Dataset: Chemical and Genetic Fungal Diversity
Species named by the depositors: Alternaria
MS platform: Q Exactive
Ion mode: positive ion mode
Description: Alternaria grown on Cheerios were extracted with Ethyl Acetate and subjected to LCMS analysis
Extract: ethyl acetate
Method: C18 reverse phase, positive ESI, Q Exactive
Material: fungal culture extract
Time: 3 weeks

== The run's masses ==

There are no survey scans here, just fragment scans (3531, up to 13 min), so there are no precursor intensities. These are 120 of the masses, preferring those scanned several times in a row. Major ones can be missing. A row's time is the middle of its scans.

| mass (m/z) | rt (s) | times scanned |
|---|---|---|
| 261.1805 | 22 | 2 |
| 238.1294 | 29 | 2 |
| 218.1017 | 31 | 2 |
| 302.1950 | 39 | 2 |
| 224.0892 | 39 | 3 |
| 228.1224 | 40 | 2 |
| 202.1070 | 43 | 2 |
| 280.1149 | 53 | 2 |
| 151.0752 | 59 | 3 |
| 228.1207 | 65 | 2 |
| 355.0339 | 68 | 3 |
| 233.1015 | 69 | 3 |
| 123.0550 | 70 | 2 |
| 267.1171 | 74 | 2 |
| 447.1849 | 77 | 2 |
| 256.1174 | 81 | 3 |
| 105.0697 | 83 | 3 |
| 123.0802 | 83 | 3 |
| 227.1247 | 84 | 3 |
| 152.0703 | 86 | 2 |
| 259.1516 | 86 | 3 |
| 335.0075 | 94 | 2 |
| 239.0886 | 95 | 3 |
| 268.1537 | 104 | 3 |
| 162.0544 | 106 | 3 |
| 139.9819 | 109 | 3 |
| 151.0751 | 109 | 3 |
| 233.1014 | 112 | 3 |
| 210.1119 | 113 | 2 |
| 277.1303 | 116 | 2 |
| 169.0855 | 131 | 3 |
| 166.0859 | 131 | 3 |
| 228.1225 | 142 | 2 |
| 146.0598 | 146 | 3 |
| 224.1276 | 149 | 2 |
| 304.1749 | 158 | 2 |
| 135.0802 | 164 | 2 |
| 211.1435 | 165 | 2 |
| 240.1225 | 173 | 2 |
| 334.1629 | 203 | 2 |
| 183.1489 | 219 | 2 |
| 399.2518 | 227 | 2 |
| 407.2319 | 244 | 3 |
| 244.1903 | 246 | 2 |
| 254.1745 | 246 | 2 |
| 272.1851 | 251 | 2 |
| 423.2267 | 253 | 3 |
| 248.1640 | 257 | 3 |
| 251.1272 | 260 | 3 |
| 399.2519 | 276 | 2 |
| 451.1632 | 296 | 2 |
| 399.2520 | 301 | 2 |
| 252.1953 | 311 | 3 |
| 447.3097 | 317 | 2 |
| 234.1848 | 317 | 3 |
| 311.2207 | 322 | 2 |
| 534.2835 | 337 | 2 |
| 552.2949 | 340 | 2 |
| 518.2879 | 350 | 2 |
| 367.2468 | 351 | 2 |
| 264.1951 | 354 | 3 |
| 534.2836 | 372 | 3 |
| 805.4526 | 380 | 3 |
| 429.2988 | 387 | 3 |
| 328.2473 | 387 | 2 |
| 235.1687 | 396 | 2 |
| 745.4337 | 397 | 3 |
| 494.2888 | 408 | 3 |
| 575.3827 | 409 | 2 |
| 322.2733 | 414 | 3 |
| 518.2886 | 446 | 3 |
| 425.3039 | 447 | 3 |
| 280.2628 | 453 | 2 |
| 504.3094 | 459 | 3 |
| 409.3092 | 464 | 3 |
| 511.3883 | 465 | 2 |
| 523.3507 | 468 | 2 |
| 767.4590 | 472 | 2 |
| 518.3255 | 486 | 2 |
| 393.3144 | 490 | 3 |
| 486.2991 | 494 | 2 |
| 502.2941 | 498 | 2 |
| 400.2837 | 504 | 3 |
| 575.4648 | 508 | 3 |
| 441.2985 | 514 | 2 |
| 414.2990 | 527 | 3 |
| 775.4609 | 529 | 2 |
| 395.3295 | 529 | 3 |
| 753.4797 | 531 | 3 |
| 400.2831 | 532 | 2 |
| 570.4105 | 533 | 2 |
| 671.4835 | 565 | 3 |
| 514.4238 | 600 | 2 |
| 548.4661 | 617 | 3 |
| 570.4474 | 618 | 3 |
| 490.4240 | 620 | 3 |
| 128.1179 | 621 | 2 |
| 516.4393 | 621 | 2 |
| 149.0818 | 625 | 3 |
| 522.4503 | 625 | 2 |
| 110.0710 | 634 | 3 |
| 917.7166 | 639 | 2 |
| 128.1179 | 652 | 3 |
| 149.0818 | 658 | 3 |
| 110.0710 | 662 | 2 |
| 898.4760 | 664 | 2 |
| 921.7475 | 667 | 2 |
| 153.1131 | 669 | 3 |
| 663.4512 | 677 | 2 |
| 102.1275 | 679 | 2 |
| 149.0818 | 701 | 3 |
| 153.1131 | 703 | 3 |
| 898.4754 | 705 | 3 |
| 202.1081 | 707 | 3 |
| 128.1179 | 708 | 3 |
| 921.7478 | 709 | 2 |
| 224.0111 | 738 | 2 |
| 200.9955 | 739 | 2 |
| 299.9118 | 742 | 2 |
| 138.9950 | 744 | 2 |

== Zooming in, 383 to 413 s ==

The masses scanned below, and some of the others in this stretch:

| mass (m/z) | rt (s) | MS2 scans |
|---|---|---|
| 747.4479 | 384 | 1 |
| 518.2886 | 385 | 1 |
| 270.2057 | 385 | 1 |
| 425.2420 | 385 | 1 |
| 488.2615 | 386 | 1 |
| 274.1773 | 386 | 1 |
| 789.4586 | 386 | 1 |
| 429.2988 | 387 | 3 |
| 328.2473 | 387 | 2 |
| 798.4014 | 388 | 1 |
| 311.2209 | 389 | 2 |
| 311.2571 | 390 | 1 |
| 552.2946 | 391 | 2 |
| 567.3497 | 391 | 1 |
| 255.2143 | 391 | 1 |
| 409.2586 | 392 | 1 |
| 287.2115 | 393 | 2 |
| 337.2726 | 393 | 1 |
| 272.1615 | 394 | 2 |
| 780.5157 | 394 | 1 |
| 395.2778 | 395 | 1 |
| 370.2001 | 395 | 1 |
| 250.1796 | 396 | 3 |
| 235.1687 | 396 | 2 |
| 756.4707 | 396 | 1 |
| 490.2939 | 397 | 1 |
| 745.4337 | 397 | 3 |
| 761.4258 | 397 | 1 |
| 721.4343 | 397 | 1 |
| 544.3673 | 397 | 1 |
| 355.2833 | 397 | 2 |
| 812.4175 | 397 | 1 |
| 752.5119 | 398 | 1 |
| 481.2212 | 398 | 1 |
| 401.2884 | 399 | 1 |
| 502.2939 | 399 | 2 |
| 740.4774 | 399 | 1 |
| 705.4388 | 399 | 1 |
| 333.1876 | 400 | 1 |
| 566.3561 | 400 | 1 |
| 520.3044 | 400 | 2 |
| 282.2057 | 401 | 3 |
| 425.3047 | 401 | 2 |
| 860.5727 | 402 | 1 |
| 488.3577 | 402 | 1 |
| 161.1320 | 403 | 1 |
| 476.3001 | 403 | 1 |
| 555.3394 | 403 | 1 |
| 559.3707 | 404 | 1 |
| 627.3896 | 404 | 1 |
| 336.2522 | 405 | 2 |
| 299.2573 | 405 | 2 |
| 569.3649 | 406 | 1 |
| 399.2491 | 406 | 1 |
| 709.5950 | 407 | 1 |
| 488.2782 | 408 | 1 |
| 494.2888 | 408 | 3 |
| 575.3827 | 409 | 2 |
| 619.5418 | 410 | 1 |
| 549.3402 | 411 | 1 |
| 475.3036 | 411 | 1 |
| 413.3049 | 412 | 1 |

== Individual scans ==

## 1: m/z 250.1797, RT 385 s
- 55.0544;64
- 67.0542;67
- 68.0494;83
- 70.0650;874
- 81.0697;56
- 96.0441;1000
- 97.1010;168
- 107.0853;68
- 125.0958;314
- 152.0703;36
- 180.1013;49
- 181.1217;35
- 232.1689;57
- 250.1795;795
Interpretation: The ion is C15H24NO2+. Estimated probability 1.00. Likely class: Organooxygen compounds.
Peak formulas, by exact mass: 55.0544: C4H7+ (C11H17NO2 lost); 67.0542: C5H7+ (C10H17NO2 lost); 68.0494: C4H6N+ (C11H18O2 lost); 70.0650: C4H8N+ (C11H16O2 lost); 81.0697: C6H9+ (C9H15NO2 lost); 96.0441: C5H6NO+ (C10H18O lost); 97.1010: C7H13+ (C8H11NO2 lost); 107.0853: C8H11+ (C7H13NO2 lost); 125.0958: C8H13O+ (C7H11NO lost); 180.1013: C10H14NO2+ (C5H10 lost); 232.1689: C15H22NO+ (H2O lost); 250.1795: precursor

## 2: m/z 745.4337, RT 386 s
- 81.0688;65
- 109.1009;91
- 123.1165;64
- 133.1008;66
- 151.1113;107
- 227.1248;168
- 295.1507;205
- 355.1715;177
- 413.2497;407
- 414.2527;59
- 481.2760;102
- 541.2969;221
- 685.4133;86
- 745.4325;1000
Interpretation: Mass differences fit C2H4O2 to 685.4133. Small ions: 151.1113 C10H15O+, 133.1008 C10H13+, 123.1165 C9H15+, 109.1009 C8H13+.

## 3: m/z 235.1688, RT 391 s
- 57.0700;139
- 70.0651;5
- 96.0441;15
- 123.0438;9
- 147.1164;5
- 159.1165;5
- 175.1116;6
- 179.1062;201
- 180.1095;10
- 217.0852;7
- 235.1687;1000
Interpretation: Likely 3,5-Ditert-butyl-4-hydroxybenzaldehyde, CC(C)(C)c1cc(C=O)cc(C(C)(C)C)c1O (C15H22O2, [M+H]+). Estimated probability 0.88.
Candidates for C15H22O2 [M+H]+, with the chance of each: 3,5-Ditert-butyl-4-hydroxybenzaldehyde, CC(C)(C)c1cc(C=O)cc(C(C)(C)C)c1O (0.88); 3,5-Di-tert-butylsalicylaldehyde, CC(C)(C)c1cc(C=O)c(O)c(C(C)(C)C)c1 (0.06); none of these (0.06)
Peak formulas, by exact mass: 57.0700: C4H9+ from *C(C)(C)C; 123.0438: C7H7O2+ (C8H16 lost); 179.1062: C11H15O2+ from *c1cc(C=O)cc(C(C)(C)C)c1O; 235.1687: precursor

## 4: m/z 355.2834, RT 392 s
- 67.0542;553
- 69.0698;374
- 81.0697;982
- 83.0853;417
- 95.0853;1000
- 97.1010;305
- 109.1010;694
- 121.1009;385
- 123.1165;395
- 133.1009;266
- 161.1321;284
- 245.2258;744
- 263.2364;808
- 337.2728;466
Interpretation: C21H39O4+; most likely C21H38O4 as [M+H]+. No structure assigned. Estimated probability 0.97.
Peak formulas, by exact mass: 67.0542: C5H7+; 69.0698: C5H9+; 81.0697: C6H9+; 83.0853: C6H11+; 95.0853: C7H11+; 97.1010: C7H13+; 109.1010: C8H13+; 121.1009: C9H13+; 123.1165: C9H15+; 133.1009: C10H13+; 161.1321: C12H17+; 245.2258: C18H29+; 263.2364: C18H31O+ (C3H8O3 lost); 337.2728: C21H37O3+ (H2O lost)

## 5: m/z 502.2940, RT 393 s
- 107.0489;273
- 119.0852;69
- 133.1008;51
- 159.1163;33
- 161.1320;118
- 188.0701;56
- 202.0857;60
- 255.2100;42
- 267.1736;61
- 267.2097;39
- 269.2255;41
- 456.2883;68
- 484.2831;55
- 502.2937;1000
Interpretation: C32H40NO4+; most likely C32H39NO4 as [M+H]+. No structure assigned. Estimated probability 0.74.
Candidates, with the chance of each: Pyrrospirone E, CC1=CC2(C)C(O)CC34CC(O)(Cc5ccc(cc5)OC5C(C2C3=O)C1C1(C)CC(C)CC(C)C51)NC4=O as [M+H-H2O]+ (0.04); C=CC1(C)C=C(C)C2C3C(Oc4ccc(cc4)CC4(O)C=C(C(=O)N4)C(=O)C31)C1C(C)CC(C)CC21C as [M+H]+ (in silico) (0.03); CC1=CC2(C)C(C)OC3=C4C(=O)NC(=O)C4Cc4ccc(cc4)OC4C(C32)C1C1(C)CC(C)CC(C)C41 as [M+H]+ (0.03); none of these (0.90)
Peak formulas, by exact mass: 107.0489: C7H7O+; 119.0852: C9H11+; 133.1008: C10H13+; 159.1163: C12H15+; 161.1320: C12H17+; 188.0701: C11H10NO2+; 202.0857: C12H12NO2+; 255.2100: C19H27+; 267.1736: C19H23O+; 267.2097: C20H27+; 269.2255: C20H29+; 456.2883: C31H38NO2+ (CH2O2 lost); 484.2831: C32H38NO3+ (H2O lost); 502.2937: precursor

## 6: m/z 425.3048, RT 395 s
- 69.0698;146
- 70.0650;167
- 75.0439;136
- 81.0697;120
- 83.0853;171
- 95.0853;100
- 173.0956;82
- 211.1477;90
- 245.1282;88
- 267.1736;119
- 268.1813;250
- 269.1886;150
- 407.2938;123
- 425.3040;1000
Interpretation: Mass differences fit H2O to 407.2938. Small ions: 95.0853 C7H11+, 83.0853 C6H11+, 81.0697 C6H9+, 75.0439 C3H7O2+, 70.0650 C4H8N+, 69.0698 C5H9+. Often a marker: 70.0650 (proline immonium); isomers are possible.

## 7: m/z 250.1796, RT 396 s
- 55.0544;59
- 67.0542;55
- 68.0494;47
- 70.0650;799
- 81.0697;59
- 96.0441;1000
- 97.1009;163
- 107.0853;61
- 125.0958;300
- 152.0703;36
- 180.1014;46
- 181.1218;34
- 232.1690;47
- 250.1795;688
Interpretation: [M+H]+ of C15H23NO2; best candidate, uncertain: 1-(2,3-dihydro-1H-pyrrol-1-yl)-2-methyldec-8-ene-1,3-dione, CC=CCCCCC(=O)C(C)C(=O)N1C=CCC1. Estimated probability 0.51. Likely class: Organooxygen compounds.
Candidates for C15H23NO2 [M+H]+, with the chance of each: 1-(2,3-dihydro-1H-pyrrol-1-yl)-2-methyldec-8-ene-1,3-dione, CC=CCCCCC(=O)C(C)C(=O)N1C=CCC1 (0.51); none of these (0.49)
Peak formulas, by exact mass: 55.0544: C4H7+ (C11H17NO2 lost); 67.0542: C5H7+ (C10H17NO2 lost); 68.0494: C4H6N+ (C11H18O2 lost); 70.0650: C4H8N+ (C11H16O2 lost); 81.0697: C6H9+ (C9H15NO2 lost); 96.0441: C5H6NO+ (C10H18O lost); 97.1009: C7H13+ (C8H11NO2 lost); 107.0853: C8H11+ (C7H13NO2 lost); 125.0958: C8H13O+ (C7H11NO lost); 180.1014: C10H14NO2+ (C5H10 lost); 232.1690: C15H22NO+ (H2O lost); 250.1795: precursor

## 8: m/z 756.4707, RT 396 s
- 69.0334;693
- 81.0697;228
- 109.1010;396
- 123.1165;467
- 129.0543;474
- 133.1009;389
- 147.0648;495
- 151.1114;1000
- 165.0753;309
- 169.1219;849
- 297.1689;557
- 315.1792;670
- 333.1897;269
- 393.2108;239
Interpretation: Small ions: 169.1219 C10H17O2+, 165.0753 C6H13O5+, 151.1114 C10H15O+, 147.0648 C6H11O4+, 133.1009 C10H13+, 129.0543 C6H9O3+, 123.1165 C9H15+, 109.1010 C8H13+, 81.0697 C6H9+, 69.0334 C4H5O+. Tentative formulas, best first: C36H70NO15+ 0.20.

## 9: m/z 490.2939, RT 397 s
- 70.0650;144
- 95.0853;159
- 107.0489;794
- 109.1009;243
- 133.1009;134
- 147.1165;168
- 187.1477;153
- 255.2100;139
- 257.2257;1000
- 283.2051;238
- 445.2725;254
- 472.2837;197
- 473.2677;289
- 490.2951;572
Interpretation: C31H40NO4+; most likely C31H39NO4 as [M+H]+. No structure assigned. Estimated probability 0.84.
Candidates for C31H39NO4 [M+H]+, with the chance of each: Pyrrocidine B, C=CC1C=C(C)C2C3C(Oc4ccc(cc4)CC4(O)CC(C(=O)N4)C(=O)C13)C1C(C)CC(C)CC21C (0.18); none of these (0.82)
Peak formulas, by exact mass: 70.0650: C4H8N+; 95.0853: C7H11+; 107.0489: C7H7O+; 109.1009: C8H13+; 133.1009: C10H13+; 147.1165: C11H15+; 187.1477: C14H19+; 255.2100: C19H27+; 257.2257: C19H29+; 283.2051: C20H27O+; 445.2725: C30H37O3+ (CH3NO lost); 472.2837: C31H38NO3+ (H2O lost); 473.2677: C31H37O4+ (NH3 lost); 490.2951: precursor

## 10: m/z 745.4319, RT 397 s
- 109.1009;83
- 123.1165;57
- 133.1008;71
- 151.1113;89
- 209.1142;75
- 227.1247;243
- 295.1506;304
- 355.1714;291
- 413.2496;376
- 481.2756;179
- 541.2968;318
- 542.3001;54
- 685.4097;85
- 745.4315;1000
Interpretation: Mass differences fit C2H4O2 to 685.4097. Small ions: 151.1113 C10H15O+, 133.1008 C10H13+, 123.1165 C9H15+, 109.1009 C8H13+.

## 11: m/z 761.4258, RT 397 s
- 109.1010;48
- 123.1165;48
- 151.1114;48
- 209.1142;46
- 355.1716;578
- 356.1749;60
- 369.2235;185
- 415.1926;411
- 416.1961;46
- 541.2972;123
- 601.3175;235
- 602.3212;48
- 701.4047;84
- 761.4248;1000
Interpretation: Mass differences fit C2H4O2 to 701.4047. Small ions: 151.1114 C10H15O+, 123.1165 C9H15+, 109.1010 C8H13+.

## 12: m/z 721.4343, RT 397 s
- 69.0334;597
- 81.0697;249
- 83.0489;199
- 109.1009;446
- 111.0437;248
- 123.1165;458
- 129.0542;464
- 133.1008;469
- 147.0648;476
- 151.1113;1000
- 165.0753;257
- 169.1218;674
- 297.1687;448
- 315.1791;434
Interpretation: Tentative formulas, best first: C36H65O14+ 0.65; C40H67O7P2+ 0.31. Top candidate: [M+H]+ of C36H64O14. Under C36H65O14+: assigned ions: 315.1791 C16H27O6+, 297.1687 C16H25O5+, 169.1218 C10H17O2+, 165.0753 C6H13O5+, 151.1113 C10H15O+, 147.0648 C6H11O4+, 133.1008 C10H13+, 129.0542 C6H9O3+, 123.1165 C9H15+, 111.0437 C6H7O2+, 109.1009 C8H13+, 83.0489 C5H7O+, 81.0697 C6H9+, 69.0334 C4H5O+.

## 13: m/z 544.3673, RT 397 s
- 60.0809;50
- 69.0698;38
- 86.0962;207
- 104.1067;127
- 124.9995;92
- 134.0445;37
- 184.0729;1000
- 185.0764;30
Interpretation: Small ions: 104.1067 C5H14NO+, 86.0962 C5H12N+.

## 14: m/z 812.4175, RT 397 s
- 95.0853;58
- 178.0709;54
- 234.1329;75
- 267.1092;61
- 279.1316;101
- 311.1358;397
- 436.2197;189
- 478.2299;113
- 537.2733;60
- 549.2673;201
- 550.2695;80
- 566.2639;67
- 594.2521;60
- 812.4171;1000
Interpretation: Small ions: 95.0853 C7H11+.

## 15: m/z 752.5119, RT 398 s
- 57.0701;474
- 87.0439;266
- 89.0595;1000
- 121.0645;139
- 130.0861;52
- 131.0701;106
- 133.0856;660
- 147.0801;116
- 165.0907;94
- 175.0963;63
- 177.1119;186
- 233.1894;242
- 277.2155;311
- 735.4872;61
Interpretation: Likely CC(C)(C)CC(C)(C)c1ccc(OCCOCCOCCOCCOCCOCCOCCOCCOCCOCCOCCOCCO)cc1 (C38H70O13, [M+NH4]+). Estimated probability 0.74. Likely class: Benzene and substituted derivatives.
Candidates for C38H70O13 [M+NH4]+, with the chance of each: CC(C)(C)CC(C)(C)c1ccc(OCCOCCOCCOCCOCCOCCOCCOCCOCCOCCOCCOCCO)cc1 (0.74); CCCCCCCCc1ccc(OCCOCCOCCOCCOCCOCCOCCOCCOCCOCCOCCOCCO)cc1 (0.04); none of these (0.22)
Peak formulas, by exact mass: 57.0701: C4H9+ from *C(C)(C)C; 87.0439: C4H7O2+; 89.0595: C4H9O2+ from *CCOCCO; 121.0645: C8H9O+; 131.0701: C6H11O3+; 133.0856: C6H13O3+ from *CCOCCOCCO; 147.0801: C10H11O+; 165.0907: C10H13O2+; 175.0963: C8H15O4+; 177.1119: C8H17O4+ from *CCOCCOCCOCCO; 233.1894: C16H25O+ from *CCOc1ccc(C(C)(C)CC(C)(C)C)cc1; 277.2155: C18H29O2+ from *CCOCCOc1ccc(C(C)(C)CC(C)(C)C)cc1; 735.4872: C38H71O13+ (NH3 lost)

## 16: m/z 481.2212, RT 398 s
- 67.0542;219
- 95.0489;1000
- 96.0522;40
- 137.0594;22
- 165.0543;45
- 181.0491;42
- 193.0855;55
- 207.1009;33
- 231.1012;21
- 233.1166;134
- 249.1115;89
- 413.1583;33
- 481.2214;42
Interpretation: The ion is C28H33O7+. Estimated probability 1.00.
Candidates for C28H32O7 [M+H]+, with the chance of each: CC=CC=CC(=O)C12C(=O)C(C)=C(O)C(C)(O)C1C1C(=C(O)C=CC=CC)C(=O)C2(C)C(=O)C1C (in silico) (0.08); CC=CC=CC(=O)C12C(=O)C(C)=CC(C)(O)C1C1C(=C(O)C=CC=CC)C(=O)C2(C)C(=O)C1(C)O (0.06); none of these (0.86)
Peak formulas, by exact mass: 67.0542: C5H7+; 95.0489: C6H7O+; 165.0543: C9H9O3+; 181.0491: C9H9O4+; 193.0855: C11H13O3+; 233.1166: C14H17O3+; 249.1115: C14H17O4+; 481.2214: precursor

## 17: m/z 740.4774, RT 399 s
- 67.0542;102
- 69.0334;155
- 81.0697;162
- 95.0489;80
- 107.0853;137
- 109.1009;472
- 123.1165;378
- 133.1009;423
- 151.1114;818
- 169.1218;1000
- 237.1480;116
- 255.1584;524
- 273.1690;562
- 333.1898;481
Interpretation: Best ion formula, uncertain: C36H70NO14+. This ion alone may not settle the call. Estimated probability 0.57.
Peak formulas, by exact mass: 67.0542: C5H7+; 69.0334: C4H5O+; 81.0697: C6H9+; 95.0489: C6H7O+; 107.0853: C8H11+; 109.1009: C8H13+; 123.1165: C9H15+; 133.1009: C10H13+; 151.1114: C10H15O+; 169.1218: C10H17O2+; 237.1480: C14H21O3+; 255.1584: C14H23O4+; 273.1690: C14H25O5+; 333.1898: C16H29O7+

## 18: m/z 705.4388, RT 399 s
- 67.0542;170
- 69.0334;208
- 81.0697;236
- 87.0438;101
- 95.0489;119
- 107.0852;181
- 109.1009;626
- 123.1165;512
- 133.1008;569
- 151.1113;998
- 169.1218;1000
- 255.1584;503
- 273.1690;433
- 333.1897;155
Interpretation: Small ions: 169.1218 C10H17O2+, 151.1113 C10H15O+, 133.1008 C10H13+, 123.1165 C9H15+, 109.1009 C8H13+, 107.0852 C8H11+, 95.0489 C6H7O+, 87.0438 C4H7O2+, 81.0697 C6H9+, 69.0334 C4H5O+, 67.0542 C5H7+. Tentative formulas, best first: C36H65O13+ 0.29.

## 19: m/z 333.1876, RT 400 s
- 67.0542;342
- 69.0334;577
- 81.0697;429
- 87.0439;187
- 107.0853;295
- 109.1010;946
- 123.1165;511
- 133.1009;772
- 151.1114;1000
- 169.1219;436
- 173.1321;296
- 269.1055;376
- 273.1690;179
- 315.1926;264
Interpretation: Best ion formula, uncertain: C19H26NO4+. The selected precursor is its M+1 isotope peak. Estimated probability 0.70.

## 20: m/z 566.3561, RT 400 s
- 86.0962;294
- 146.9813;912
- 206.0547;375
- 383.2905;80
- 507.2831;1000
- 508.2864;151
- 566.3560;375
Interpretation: Best ion formula, uncertain: C29H54NNaO6P+. This ion alone may not settle the call. Estimated probability 0.88.
Peak formulas, by exact mass: 86.0962: C5H12N+; 146.9813: C2H5NaO4P+; 206.0547: C5H14NNaO4P+; 507.2831: C26H45NaO6P+ (C3H9N lost); 566.3560: precursor

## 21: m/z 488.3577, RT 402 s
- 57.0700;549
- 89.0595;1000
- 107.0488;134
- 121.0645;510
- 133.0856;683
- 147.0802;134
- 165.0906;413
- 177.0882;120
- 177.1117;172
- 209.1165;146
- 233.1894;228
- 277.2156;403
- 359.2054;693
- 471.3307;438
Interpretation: [M+NH4]+ of C26H46O7; best candidate, uncertain: CC(C)(C)CC(C)(C)c1ccc(OCCOCCOCCOCCOCCOCCO)cc1. Estimated probability 0.69.
Candidates for C26H46O7 [M+NH4]+, with the chance of each: CC(C)(C)CC(C)(C)c1ccc(OCCOCCOCCOCCOCCOCCO)cc1 (0.69); none of these (0.31)
Peak formulas, by exact mass: 57.0700: C4H9+; 107.0488: C7H7O+; 121.0645: C8H9O+; 147.0802: C10H11O+; 165.0906: C10H13O2+; 209.1165: C12H17O3+; 233.1894: C16H25O+; 359.2054: C18H31O7+ (C8H19N lost); 471.3307: C26H47O7+ (NH3 lost)

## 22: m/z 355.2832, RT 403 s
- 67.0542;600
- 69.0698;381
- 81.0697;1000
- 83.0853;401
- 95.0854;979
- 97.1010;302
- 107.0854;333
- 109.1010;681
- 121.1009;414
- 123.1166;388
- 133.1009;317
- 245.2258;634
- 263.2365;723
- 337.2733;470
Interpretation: C21H39O4+; most likely C21H38O4 as [M+H]+. No structure assigned. Estimated probability 0.97.
Peak formulas, by exact mass: 67.0542: C5H7+; 69.0698: C5H9+; 81.0697: C6H9+; 83.0853: C6H11+; 95.0854: C7H11+; 97.1010: C7H13+; 107.0854: C8H11+; 109.1010: C8H13+; 121.1009: C9H13+; 123.1166: C9H15+; 133.1009: C10H13+; 245.2258: C18H29+; 263.2365: C18H31O+ (C3H8O3 lost); 337.2733: C21H37O3+ (H2O lost)

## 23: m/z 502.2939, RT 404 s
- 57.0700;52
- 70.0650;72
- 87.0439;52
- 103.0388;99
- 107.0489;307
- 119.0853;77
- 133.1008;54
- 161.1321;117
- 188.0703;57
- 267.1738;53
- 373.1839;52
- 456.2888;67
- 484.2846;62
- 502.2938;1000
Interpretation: The ion is C32H40NO4+. Estimated probability 1.00.
Peak formulas, by exact mass: 57.0700: C4H9+; 70.0650: C4H8N+; 87.0439: C4H7O2+; 103.0388: C4H7O3+; 107.0489: C7H7O+; 119.0853: C9H11+; 133.1008: C10H13+; 161.1321: C12H17+; 188.0703: C11H10NO2+; 267.1738: C19H23O+; 456.2888: C31H38NO2+ (CH2O2 lost); 484.2846: C32H38NO3+ (H2O lost); 502.2938: precursor

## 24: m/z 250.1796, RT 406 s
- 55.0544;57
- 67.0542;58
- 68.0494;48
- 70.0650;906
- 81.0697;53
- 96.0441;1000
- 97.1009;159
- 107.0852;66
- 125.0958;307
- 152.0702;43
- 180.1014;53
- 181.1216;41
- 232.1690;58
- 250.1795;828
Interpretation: [M+H]+ of C15H23NO2; best candidate, uncertain: 1-(2,3-dihydro-1H-pyrrol-1-yl)-2-methyldec-8-ene-1,3-dione, CC=CCCCCC(=O)C(C)C(=O)N1C=CCC1. Estimated probability 0.51. Likely class: Organooxygen compounds.
Candidates for C15H23NO2 [M+H]+, with the chance of each: 1-(2,3-dihydro-1H-pyrrol-1-yl)-2-methyldec-8-ene-1,3-dione, CC=CCCCCC(=O)C(C)C(=O)N1C=CCC1 (0.51); none of these (0.49)
Peak formulas, by exact mass: 55.0544: C4H7+ (C11H17NO2 lost); 67.0542: C5H7+ (C10H17NO2 lost); 68.0494: C4H6N+ (C11H18O2 lost); 70.0650: C4H8N+ (C11H16O2 lost); 81.0697: C6H9+ (C9H15NO2 lost); 96.0441: C5H6NO+ (C10H18O lost); 97.1009: C7H13+ (C8H11NO2 lost); 107.0852: C8H11+ (C7H13NO2 lost); 125.0958: C8H13O+ (C7H11NO lost); 152.0702: C8H10NO2+ (C7H14 lost); 180.1014: C10H14NO2+ (C5H10 lost); 181.1216: C11H17O2+ (C4H7N lost); 232.1690: C15H22NO+ (H2O lost); 250.1795: precursor

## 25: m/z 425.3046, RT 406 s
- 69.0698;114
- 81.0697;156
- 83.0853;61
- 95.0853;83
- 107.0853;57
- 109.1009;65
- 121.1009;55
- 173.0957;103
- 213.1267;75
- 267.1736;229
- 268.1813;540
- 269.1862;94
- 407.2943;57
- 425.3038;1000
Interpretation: Best ion formula, uncertain: C28H41O3+. A better scan would help confirm this. Estimated probability 0.83.
Peak formulas, by exact mass: 69.0698: C5H9+; 81.0697: C6H9+; 83.0853: C6H11+; 95.0853: C7H11+; 107.0853: C8H11+; 109.1009: C8H13+; 121.1009: C9H13+; 173.0957: C12H13O+; 213.1267: C15H17O+; 267.1736: C19H23O+ (C9H18O2 lost); 268.1813: C19H24O+•; 407.2943: C28H39O2+ (H2O lost); 425.3038: precursor

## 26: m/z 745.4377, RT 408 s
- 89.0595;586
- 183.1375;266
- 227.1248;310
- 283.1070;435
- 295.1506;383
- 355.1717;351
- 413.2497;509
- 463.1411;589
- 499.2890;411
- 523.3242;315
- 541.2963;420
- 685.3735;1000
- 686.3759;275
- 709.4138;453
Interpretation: C39H61N4O10+; most likely C39H60N4O10 as [M+H]+. No structure assigned. A better scan would help confirm this. Estimated probability 0.73.
Peak formulas, by exact mass: 183.1375: C11H19O2+; 283.1070: C16H15N2O3+; 413.2497: C17H37N2O9+; 523.3242: C29H47O8+; 541.2963: C26H43N3O9+•; 709.4138: C39H57N4O8+ (2 H2O lost)

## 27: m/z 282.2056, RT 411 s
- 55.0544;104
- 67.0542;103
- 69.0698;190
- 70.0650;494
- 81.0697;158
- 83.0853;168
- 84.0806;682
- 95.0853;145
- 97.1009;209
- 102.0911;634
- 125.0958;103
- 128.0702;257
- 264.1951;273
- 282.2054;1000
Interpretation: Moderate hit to 1-[2-(hydroxymethyl)pyrrolidin-1-yl]-2-methyldec-8-ene-1,3-dione, CC=CCCCCC(=O)C(C)C(=O)N1CCCC1CO; C16H27NO3 as [M+H]+. The formula is firmer than the structure. (Organoheterocyclic compounds / Pyrrolidines).
Peak formulas, by exact mass: 55.0544: C4H7+; 67.0542: C5H7+; 69.0698: C5H9+; 81.0697: C6H9+; 83.0853: C6H11+ (C10H17NO3 lost); 84.0806: C5H10N+ (C11H18O3 lost); 95.0853: C7H11+ (C9H17NO3 lost); 97.1009: C7H13+ (C9H15NO3 lost); 102.0911: C5H12NO+ (C11H16O2 lost); 125.0958: C8H13O+ (C8H15NO2 lost); 128.0702: C6H10NO2+ (C10H18O lost); 264.1951: C16H26NO2+ (H2O lost); 282.2054: precursor

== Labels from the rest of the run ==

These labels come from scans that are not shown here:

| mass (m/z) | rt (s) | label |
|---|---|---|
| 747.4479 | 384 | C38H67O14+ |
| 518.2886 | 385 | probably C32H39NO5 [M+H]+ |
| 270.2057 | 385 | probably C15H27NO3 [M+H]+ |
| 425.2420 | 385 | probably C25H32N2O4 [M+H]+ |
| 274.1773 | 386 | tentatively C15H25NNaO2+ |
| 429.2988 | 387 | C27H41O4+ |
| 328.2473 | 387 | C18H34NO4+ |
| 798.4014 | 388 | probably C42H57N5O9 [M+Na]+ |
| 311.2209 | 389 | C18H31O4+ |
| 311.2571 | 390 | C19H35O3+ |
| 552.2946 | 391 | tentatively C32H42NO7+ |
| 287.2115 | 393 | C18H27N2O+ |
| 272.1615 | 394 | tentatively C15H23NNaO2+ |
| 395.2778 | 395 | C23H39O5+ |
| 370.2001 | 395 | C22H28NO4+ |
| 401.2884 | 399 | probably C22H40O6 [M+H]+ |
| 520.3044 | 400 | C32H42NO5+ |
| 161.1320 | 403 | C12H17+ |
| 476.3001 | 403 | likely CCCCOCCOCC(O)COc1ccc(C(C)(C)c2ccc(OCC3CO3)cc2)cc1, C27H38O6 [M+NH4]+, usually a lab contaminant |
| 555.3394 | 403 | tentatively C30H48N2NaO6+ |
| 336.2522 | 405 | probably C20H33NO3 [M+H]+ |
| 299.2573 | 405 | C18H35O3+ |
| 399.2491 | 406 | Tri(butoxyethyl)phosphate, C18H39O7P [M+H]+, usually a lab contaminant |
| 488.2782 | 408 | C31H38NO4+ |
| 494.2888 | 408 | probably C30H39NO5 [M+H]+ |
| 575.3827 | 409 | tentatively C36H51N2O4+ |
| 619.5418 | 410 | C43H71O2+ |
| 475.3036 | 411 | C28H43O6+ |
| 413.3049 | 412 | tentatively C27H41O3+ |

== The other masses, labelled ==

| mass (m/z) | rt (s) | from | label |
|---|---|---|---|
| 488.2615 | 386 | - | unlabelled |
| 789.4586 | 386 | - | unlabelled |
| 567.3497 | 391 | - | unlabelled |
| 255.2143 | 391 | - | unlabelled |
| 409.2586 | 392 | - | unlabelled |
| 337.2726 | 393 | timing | probably [M+H-H2O]+ of the molecule that gives 355.2833 (C21H38O4) |
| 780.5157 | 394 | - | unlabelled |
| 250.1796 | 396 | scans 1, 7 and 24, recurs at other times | tentatively 1-(2,3-dihydro-1H-pyrrol-1-yl)-2-methyldec-8-ene-1,3-dione, C15H23NO2 [M+H]+ (perhaps background, or a peak's tail) |
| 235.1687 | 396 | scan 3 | likely 3,5-Ditert-butyl-4-hydroxybenzaldehyde, C15H22O2 [M+H]+, usually a lab contaminant |
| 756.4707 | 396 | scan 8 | unlabelled |
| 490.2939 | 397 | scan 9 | probably C31H39NO4 [M+H]+ |
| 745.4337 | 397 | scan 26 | probably C39H60N4O10 [M+H]+ |
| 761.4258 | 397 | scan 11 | unlabelled |
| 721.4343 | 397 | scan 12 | unlabelled |
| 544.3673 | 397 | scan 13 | unlabelled |
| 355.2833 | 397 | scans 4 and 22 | probably C21H38O4 [M+H]+ |
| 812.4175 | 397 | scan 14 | unlabelled |
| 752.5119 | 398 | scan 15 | likely CC(C)(C)CC(C)(C)c1ccc(OCCOCCOCCOCCOCCOCCOCCOCCOCCOCCOCCOCCO)cc1, C38H70O13 [M+NH4]+, usually a lab contaminant |
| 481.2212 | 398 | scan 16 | C28H33O7+ |
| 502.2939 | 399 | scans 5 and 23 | probably C32H39NO4 [M+H]+ |
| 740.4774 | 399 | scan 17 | tentatively C36H70NO14+ |
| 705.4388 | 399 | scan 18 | unlabelled |
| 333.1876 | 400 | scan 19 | perhaps an isotope peak of C19H26NO4+ |
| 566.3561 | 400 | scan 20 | tentatively C29H54NNaO6P+ |
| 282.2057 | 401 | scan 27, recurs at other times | tentatively 1-[2-(hydroxymethyl)pyrrolidin-1-yl]-2-methyldec-8-ene-1,3-dione or an isomer, C16H27NO3 [M+H]+ (perhaps background, or a peak's tail) |
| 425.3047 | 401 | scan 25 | tentatively C28H41O3+ |
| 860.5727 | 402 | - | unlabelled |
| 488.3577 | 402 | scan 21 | tentatively CC(C)(C)CC(C)(C)c1ccc(OCCOCCOCCOCCOCCOCCO)cc1, C26H46O7 [M+NH4]+, usually a lab contaminant |
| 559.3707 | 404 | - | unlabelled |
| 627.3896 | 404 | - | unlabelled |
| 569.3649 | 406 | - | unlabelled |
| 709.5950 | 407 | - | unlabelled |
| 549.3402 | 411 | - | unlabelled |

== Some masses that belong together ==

- At 397 s, 2 masses probably come from one molecule, C21H38O4: 355.2833 [M+H]+ and 337.2726 [M+H-H2O]+.